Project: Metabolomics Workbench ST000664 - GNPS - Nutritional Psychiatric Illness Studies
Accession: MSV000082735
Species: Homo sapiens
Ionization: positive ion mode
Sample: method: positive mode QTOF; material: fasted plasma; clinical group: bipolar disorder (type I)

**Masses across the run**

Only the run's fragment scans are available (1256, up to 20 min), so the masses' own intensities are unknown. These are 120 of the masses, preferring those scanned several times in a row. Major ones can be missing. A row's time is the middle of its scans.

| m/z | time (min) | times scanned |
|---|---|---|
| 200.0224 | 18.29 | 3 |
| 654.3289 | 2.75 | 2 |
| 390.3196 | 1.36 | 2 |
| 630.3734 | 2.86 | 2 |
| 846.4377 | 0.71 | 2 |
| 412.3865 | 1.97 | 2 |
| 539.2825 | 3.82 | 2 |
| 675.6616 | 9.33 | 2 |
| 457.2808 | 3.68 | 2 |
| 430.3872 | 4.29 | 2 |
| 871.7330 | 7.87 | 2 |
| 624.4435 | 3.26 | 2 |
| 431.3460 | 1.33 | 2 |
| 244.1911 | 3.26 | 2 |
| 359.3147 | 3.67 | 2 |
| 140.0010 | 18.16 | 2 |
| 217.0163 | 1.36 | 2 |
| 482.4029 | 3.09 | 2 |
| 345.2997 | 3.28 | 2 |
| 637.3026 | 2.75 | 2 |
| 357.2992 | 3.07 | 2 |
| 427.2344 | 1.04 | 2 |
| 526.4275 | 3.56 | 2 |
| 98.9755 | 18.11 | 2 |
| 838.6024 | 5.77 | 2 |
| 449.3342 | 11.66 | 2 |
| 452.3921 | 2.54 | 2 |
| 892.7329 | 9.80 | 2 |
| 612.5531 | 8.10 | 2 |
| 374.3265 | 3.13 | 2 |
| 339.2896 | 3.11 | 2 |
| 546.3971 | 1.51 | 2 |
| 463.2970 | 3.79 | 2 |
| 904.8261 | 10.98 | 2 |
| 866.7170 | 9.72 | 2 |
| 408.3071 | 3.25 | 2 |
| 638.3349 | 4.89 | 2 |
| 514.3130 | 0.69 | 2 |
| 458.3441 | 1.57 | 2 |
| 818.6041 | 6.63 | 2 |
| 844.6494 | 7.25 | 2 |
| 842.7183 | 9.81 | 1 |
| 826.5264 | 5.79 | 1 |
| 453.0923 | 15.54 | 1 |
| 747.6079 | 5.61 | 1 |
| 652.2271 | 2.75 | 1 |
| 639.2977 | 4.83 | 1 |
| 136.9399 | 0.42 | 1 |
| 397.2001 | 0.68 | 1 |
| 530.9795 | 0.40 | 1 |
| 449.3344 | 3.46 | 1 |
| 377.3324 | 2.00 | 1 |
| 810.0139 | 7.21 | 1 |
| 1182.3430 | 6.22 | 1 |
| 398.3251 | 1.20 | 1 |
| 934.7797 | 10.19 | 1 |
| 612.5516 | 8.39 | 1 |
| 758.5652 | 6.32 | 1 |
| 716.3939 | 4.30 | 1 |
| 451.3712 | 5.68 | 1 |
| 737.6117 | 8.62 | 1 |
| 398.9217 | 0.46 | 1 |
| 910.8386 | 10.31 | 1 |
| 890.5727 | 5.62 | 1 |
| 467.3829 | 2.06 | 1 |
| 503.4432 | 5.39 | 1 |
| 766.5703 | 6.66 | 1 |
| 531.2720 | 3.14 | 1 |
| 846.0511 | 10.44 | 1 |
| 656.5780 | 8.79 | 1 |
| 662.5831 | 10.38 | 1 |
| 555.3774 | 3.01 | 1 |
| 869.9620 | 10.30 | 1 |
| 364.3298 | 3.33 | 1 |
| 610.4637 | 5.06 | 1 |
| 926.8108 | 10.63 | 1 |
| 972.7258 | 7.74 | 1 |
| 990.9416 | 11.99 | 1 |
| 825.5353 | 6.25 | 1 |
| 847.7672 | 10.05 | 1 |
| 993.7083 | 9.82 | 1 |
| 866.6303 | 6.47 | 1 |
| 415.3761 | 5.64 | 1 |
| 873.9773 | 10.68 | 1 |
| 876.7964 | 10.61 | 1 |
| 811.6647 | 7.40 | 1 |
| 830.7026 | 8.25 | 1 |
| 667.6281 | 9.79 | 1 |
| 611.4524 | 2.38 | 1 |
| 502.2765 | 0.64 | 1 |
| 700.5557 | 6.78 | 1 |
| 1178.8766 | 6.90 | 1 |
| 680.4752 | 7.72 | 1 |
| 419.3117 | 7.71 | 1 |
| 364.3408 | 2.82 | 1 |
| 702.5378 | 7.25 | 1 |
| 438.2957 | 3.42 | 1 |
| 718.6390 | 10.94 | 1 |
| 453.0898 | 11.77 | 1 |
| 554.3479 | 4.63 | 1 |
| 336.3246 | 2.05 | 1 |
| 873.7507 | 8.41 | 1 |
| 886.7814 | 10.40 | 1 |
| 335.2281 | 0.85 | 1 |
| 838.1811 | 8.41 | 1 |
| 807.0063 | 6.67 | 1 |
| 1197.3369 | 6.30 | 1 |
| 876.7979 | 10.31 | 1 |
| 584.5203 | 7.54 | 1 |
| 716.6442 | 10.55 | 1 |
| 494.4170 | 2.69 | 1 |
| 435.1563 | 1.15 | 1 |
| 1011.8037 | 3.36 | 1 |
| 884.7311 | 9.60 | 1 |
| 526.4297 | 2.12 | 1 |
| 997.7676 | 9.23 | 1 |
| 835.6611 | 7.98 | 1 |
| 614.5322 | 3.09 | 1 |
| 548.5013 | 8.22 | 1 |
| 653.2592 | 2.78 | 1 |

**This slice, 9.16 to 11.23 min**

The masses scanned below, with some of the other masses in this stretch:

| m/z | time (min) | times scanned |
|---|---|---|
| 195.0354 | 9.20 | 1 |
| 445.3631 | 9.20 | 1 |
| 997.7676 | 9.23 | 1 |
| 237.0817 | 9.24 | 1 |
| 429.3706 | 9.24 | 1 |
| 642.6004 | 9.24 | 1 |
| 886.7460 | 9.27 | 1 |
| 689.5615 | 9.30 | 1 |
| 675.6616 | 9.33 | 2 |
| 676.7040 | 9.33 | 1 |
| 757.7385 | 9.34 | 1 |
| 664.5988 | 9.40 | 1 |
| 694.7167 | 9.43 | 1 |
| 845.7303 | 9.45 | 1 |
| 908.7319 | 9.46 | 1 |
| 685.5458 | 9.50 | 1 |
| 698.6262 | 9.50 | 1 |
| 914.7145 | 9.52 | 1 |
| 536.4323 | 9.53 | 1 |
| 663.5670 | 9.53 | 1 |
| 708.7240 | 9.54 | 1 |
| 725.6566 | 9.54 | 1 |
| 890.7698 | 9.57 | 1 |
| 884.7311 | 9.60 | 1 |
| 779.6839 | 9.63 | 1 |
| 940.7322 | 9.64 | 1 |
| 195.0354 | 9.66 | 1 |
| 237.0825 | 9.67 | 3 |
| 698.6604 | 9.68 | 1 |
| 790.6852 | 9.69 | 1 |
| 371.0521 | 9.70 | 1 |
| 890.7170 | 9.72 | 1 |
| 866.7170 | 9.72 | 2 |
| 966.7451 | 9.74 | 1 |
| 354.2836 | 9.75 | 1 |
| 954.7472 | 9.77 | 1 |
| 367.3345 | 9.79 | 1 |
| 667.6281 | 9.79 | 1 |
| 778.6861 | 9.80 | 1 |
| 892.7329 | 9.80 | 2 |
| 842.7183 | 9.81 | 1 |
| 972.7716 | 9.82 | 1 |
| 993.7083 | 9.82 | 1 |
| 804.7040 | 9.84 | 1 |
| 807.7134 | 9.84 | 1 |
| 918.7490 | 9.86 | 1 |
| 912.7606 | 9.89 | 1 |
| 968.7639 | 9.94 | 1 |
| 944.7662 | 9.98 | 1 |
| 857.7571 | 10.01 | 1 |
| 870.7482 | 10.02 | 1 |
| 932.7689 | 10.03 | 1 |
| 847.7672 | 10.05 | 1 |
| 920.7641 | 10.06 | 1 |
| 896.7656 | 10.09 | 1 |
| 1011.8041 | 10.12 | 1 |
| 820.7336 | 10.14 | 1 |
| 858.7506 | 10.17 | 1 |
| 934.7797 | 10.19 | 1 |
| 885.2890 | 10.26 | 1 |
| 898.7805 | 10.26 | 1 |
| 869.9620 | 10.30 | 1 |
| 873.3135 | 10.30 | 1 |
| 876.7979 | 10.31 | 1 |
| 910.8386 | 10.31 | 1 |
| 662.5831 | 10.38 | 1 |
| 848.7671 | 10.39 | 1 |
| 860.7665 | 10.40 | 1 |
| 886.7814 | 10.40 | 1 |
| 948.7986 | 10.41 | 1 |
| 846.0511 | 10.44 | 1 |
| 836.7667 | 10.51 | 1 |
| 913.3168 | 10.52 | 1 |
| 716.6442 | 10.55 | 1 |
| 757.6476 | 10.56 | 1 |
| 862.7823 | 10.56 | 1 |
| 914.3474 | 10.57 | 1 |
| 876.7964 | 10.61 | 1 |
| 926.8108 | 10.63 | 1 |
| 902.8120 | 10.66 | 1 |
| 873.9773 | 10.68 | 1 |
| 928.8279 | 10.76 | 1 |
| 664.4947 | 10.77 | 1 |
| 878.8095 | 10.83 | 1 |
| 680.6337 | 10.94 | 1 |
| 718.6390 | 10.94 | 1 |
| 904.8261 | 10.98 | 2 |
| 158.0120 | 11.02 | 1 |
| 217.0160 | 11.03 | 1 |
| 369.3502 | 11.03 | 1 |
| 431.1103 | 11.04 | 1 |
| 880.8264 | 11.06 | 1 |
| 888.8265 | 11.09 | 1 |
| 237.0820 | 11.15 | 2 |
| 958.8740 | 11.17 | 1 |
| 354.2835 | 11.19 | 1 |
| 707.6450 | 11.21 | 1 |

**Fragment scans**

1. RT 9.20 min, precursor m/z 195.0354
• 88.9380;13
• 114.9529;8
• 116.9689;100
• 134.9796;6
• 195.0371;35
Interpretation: Likely inorganic or metal-containing ion. (p = 0.80)

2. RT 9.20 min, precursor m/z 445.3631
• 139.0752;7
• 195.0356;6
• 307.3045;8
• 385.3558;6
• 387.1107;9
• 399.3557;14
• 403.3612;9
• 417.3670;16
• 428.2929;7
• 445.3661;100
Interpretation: Best ion formula, uncertain: C29H49O3+. This scan alone may not settle the call.

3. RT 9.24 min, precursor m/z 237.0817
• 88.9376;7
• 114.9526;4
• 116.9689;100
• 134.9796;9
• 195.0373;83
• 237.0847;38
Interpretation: Likely inorganic or metal-containing ion. (p = 0.93)

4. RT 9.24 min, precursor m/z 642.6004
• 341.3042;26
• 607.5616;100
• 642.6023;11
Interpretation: Best ion formula, uncertain: C39H80NO5+. This ion alone may not settle the call.

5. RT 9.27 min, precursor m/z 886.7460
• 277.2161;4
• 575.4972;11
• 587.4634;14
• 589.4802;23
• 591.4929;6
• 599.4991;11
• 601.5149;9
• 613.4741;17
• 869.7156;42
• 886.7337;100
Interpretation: The ion is C55H100NO7+.

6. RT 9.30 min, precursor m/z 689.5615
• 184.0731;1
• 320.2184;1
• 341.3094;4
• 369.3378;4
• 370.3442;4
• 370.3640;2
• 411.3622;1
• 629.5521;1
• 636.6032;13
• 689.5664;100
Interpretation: Best ion formula, uncertain: C41H78NaO6+. This ion alone may not settle the call.

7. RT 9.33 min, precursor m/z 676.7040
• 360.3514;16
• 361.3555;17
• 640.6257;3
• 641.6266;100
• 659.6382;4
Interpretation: Likely inorganic or metal-containing ion. (p = 0.80)

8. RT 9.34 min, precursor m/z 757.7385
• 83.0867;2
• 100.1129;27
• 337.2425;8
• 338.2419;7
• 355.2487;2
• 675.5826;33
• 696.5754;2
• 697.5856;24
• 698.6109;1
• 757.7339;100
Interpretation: Fragments with one fitting formula: 100.1129 C6H14N+, 83.0867 C6H11+. No formula scored well. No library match.

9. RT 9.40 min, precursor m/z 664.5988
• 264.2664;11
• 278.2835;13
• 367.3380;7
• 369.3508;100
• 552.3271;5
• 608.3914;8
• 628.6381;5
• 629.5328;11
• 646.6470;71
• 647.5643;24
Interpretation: The ion is C45H78NO2+. This scan alone may not settle the call.

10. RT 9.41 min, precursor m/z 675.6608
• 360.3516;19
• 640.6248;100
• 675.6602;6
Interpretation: Best ion formula, uncertain: C45H87O3+. This ion alone may not settle the call.

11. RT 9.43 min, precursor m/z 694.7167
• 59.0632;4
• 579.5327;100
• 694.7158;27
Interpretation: Likely inorganic or metal-containing ion. (p = 0.80)

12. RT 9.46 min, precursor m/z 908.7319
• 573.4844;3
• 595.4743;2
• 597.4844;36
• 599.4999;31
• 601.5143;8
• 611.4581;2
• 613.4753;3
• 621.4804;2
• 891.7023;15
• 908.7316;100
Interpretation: Likely formula C57H94O7 ([M+NH4]+, ion C57H98NO7+). (p = 0.97). Likely class: Glycerolipids.
Peak assignments: m/z 573.4844 C37H65O4+; m/z 595.4743 C39H63O4+; m/z 597.4844 C39H65O4+; m/z 599.4999 C39H67O4+; m/z 891.7023 C57H95O7+; m/z 908.7316 precursor

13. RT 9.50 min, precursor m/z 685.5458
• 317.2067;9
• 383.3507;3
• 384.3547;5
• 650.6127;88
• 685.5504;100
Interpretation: Best ion formula, uncertain: C45H74NaO3+. This ion alone may not settle the call.

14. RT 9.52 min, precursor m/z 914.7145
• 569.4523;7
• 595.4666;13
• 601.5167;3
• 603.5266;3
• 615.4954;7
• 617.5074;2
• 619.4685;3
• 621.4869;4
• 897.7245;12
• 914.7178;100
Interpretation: The ion is C59H96NO6+. This scan alone may not settle the call. (p = 0.91).
Peak assignments: m/z 601.5167 C39H69O4+; m/z 615.4954 C39H67O5+; m/z 619.4685 C41H63O4+; m/z 621.4869 C41H65O4+; m/z 914.7178 precursor

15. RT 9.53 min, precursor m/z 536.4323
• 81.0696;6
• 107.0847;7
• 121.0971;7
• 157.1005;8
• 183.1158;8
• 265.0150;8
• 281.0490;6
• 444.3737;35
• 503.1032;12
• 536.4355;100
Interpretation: No formula scored well. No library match.

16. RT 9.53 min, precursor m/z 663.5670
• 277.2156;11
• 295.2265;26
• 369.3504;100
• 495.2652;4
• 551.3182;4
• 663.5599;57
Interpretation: Ranked ion formulas (unconfirmed): C45H75O3+ 0.56. If right, neutral C45H74O3, [M+H]+. Under C45H75O3+: fragment formulas: 369.3504 C27H45+, 295.2265 C18H31O3+, 277.2156 C18H29O2+. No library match.

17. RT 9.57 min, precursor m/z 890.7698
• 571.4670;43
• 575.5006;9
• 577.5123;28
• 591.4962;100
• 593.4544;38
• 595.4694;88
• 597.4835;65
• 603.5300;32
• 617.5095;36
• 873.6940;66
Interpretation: The ion is C55H104NO7+. This scan alone may not settle the call.

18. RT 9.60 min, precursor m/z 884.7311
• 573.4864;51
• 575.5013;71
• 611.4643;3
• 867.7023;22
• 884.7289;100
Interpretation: Best ion formula, uncertain: C55H98NO7+.
Peak assignments: m/z 573.4864 C37H65O4+; m/z 575.5013 C37H67O4+; m/z 611.4643 C39H63O5+; m/z 867.7023 C55H95O7+; m/z 884.7289 precursor

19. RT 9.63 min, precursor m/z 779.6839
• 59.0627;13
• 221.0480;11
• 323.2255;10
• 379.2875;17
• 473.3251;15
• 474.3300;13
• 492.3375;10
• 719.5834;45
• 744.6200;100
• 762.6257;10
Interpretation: Best ion formula, uncertain: C47H91N2O6+. This ion alone may not settle the call.

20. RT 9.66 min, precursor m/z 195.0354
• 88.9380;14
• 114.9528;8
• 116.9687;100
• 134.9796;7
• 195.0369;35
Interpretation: Likely inorganic or metal-containing ion. (p = 0.80)

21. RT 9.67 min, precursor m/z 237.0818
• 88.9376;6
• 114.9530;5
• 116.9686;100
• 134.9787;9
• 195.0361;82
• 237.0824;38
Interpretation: Likely inorganic or metal-containing ion. (p = 0.93)

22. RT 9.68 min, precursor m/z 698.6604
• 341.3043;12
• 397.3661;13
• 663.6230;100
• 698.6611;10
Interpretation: The ion is C43H88NO5+. This scan alone may not settle the call.

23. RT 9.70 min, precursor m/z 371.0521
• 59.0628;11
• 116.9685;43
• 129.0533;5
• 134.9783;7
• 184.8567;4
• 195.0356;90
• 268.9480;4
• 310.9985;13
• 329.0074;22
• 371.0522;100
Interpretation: Likely metal adduct ion. (p = 0.78)

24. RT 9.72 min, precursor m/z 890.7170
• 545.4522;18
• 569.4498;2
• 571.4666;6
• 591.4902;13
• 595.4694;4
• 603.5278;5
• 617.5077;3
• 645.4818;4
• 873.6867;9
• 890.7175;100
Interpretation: The ion is C57H96NO6+.

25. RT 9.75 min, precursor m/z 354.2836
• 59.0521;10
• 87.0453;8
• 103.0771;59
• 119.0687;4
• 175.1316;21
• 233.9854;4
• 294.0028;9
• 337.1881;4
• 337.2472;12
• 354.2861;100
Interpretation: Best ion formula, uncertain: C17H40NO6+. This scan alone may not settle the call.

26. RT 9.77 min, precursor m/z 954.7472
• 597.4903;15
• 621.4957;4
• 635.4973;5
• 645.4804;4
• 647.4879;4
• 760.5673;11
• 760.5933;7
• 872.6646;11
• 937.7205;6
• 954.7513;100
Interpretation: Best ion formula, uncertain: C62H100NO6+. (p = 0.57).
Peak assignments: m/z 597.4903 C39H65O4+; m/z 760.5933 C49H78NO5+; m/z 954.7513 precursor

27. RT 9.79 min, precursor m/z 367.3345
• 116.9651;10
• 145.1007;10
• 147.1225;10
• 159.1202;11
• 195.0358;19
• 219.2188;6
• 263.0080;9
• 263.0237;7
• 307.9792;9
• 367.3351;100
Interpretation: No formula scored well. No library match.

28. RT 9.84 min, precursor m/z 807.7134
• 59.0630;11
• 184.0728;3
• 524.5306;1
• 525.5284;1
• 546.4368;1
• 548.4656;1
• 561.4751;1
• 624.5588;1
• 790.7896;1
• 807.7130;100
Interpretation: Best ion formula, uncertain: C49H95N2O6+. This ion alone may not settle the call.

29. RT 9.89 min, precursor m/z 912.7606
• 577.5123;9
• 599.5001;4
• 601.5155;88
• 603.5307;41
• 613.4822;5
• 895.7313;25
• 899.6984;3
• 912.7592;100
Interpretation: Best ion formula, uncertain: C57H102NO7+.
Peak assignments: m/z 599.5001 C39H67O4+; m/z 601.5155 C39H69O4+; m/z 603.5307 C39H71O4+; m/z 613.4822 C39H65O5+; m/z 912.7592 precursor

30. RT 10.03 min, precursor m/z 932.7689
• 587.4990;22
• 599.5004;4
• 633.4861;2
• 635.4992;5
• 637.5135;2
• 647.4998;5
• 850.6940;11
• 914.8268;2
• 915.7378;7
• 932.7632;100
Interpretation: The ion is C60H102NO6+. (p = 0.98). Likely class: Glycerolipids.
Peak assignments: m/z 599.5004 C39H67O4+; m/z 633.4861 C42H65O4+; m/z 635.4992 C42H67O4+; m/z 647.4998 C43H67O4+; m/z 850.6940 C54H92NO6+; m/z 915.7378 C60H99O6+; m/z 932.7632 precursor

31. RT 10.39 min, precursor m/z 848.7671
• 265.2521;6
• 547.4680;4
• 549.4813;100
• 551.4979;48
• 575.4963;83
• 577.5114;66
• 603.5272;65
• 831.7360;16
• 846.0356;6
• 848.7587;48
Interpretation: The ion is C53H102NO6+. (p = 1.00).
Peak assignments: m/z 265.2521 C18H33O+

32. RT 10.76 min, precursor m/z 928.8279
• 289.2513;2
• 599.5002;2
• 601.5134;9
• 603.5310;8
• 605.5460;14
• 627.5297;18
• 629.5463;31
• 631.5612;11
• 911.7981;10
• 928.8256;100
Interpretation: The ion is C59H110NO6+.

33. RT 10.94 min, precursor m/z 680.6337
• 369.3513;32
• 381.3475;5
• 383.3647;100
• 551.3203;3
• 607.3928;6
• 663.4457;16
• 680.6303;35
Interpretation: Likely SE 28:1/18:2, CCCCCC=CCC=CCCCCCCCC(=O)OC1CCC2(C)C(=CCC3C2CCC2(C)C(C(C)CCC(C)C(C)C)CCC32)C1 or a close isomer (C46H78O2, [M+NH4]+). (p = 0.81). Likely class: Steroids and steroid derivatives.
Structure candidates for C46H78O2 [M+NH4]+, most likely first: SE 28:1/18:2, CCCCCC=CCC=CCCCCCCCC(=O)OC1CCC2(C)C(=CCC3C2CCC2(C)C(C(C)CCC(C)C(C)C)CCC32)C1 0.46; CCCCCC=CCC=CCCCCCCCC(=O)OC1CCC2(C)C(=CCC3(C)C2CCC2(C)C(C(C)CCCC(C)C)CCC23)C1 0.12; CCCCCC=CCC=CCCCCCCCC(=O)OC1CCC2(C)C(=CCC3C2CCC2(C)C(C(C)CCCCC(C)C)CCC32)C1 0.04; other 0.38
Peak assignments: m/z 369.3513 C27H45+; m/z 383.3647 C28H47+; m/z 680.6303 precursor

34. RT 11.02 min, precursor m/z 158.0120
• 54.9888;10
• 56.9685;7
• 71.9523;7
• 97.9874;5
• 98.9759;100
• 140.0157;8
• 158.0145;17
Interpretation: Likely inorganic or metal-containing ion. (p = 0.80)

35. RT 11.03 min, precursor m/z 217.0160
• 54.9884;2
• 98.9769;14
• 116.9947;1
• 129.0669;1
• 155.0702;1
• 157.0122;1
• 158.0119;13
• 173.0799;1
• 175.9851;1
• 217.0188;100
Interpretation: Likely iron adduct ion: FeC10H11NO+. (p = 0.55)

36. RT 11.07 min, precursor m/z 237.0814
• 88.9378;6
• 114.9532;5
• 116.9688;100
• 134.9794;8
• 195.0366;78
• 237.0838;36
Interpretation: Likely inorganic or metal-containing ion. (p = 0.93)

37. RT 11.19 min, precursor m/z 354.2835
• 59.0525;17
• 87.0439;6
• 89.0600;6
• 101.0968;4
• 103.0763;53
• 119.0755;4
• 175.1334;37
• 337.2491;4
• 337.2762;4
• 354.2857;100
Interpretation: [M+NH4]+ of C17H36O6; a weak lead is CCCCOCCOCCOCOCCOCCOCCCC or something close to it. (p = 0.50).
Structure candidates for C17H36O6 [M+NH4]+, most likely first: CCCCOCCOCCOCOCCOCCOCCCC 0.36; other 0.64
Peak assignments: m/z 87.0439 C4H7O2+; m/z 89.0600 C4H9O2+; m/z 101.0968 C6H13O+; m/z 103.0763 C5H11O2+; m/z 175.1334 C9H19O3+; m/z 354.2857 precursor

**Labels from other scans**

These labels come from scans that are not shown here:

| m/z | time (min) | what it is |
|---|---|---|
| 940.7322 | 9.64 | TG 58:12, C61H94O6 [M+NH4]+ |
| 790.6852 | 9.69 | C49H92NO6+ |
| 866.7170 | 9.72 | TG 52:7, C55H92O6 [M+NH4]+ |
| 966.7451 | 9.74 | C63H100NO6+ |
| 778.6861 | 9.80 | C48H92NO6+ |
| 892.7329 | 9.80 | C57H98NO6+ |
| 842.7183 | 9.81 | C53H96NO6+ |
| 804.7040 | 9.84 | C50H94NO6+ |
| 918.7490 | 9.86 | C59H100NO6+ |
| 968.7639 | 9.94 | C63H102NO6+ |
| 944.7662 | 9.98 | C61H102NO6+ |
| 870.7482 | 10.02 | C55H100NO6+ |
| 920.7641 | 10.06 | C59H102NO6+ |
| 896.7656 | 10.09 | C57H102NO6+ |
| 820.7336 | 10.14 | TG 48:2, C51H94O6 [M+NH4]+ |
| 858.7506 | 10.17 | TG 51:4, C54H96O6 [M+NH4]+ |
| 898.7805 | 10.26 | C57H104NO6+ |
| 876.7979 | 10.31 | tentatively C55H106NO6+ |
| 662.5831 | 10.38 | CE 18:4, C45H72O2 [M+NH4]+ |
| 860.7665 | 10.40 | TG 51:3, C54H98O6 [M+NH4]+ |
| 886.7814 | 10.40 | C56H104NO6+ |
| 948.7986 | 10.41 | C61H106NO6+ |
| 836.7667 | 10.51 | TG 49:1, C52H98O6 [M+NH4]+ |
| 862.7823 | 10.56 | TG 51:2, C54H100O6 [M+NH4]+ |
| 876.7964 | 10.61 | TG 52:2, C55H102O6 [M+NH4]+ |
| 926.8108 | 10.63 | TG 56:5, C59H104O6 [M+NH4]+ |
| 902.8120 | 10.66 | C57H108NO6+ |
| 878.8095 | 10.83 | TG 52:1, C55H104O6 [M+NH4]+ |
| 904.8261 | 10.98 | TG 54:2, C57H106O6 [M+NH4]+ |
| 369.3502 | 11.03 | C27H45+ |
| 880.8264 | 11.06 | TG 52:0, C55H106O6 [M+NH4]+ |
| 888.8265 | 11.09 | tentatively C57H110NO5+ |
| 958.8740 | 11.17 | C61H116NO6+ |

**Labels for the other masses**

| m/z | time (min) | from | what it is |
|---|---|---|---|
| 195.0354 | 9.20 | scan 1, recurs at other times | probably an inorganic or metal-containing ion (perhaps background, or a peak's tail) |
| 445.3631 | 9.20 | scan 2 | tentatively C29H49O3+ |
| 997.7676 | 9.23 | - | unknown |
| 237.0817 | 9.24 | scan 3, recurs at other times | probably an inorganic or metal-containing ion (perhaps background, or a peak's tail) |
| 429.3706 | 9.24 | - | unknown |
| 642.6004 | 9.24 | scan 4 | tentatively C39H80NO5+ |
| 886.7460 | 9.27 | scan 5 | probably C55H100NO7+ |
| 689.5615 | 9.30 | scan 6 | tentatively C41H78NaO6+ |
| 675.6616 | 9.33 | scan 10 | tentatively C45H87O3+ |
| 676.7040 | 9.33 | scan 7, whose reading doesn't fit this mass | unknown |
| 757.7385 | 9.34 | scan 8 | unknown |
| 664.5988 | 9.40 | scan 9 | probably C45H78NO2+ |
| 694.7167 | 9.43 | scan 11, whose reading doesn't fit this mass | unknown |
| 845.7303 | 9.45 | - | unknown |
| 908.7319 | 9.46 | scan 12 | probably C57H94O7 [M+NH4]+ |
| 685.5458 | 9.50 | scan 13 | tentatively C45H74NaO3+ |
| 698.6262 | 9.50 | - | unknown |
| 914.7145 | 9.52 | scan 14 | probably C59H96NO6+ |
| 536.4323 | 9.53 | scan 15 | unknown |
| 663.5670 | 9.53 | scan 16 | unknown |
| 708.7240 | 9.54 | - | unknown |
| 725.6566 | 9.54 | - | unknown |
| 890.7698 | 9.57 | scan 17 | probably C55H104NO7+ |
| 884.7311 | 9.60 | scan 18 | tentatively C55H98NO7+ |
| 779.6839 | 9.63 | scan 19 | tentatively C47H91N2O6+ |
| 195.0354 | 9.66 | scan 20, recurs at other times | probably an inorganic or metal-containing ion (perhaps background, or a peak's tail) |
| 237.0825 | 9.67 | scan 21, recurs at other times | probably an inorganic or metal-containing ion (perhaps background, or a peak's tail) |
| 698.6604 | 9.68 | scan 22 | probably C43H88NO5+ |
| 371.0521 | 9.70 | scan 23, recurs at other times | probably a metal adduct ion (perhaps background, or a peak's tail) |
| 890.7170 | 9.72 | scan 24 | probably C57H96NO6+ |
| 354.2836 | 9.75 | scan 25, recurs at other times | tentatively C17H40NO6+ (perhaps background, or a peak's tail) |
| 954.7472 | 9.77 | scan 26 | tentatively C62H100NO6+ |
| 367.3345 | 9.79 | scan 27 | unknown |
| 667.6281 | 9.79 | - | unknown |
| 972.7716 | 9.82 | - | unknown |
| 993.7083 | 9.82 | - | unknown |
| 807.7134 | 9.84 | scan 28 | tentatively C49H95N2O6+ |
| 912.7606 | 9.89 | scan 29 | tentatively C57H102NO7+ |
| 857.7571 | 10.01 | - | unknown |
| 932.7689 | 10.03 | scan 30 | C60H102NO6+ |
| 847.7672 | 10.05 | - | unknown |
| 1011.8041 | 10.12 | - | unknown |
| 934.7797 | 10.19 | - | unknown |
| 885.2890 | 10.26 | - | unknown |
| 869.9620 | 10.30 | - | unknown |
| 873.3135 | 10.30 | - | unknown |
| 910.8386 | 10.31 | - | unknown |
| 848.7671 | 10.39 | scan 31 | C53H102NO6+ |
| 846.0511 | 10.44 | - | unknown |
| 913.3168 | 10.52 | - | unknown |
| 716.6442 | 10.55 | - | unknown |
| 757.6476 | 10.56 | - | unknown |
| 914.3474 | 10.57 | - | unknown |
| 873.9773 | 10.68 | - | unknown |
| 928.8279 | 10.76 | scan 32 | probably C59H110NO6+ |
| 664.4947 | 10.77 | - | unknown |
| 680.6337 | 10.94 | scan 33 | likely SE 28:1/18:2 or an isomer, C46H78O2 [M+NH4]+ |
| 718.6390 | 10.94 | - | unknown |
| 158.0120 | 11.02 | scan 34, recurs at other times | probably an inorganic or metal-containing ion (perhaps background, or a peak's tail) |
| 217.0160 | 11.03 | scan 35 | probably an iron adduct ion |
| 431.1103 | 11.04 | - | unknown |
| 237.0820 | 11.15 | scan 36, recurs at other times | probably an inorganic or metal-containing ion (perhaps background, or a peak's tail) |
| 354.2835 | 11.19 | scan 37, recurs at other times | tentatively CCCCOCCOCCOCOCCOCCOCCCC or an isomer, C17H36O6 [M+NH4]+, usually a lab contaminant (perhaps background, or a peak's tail) |
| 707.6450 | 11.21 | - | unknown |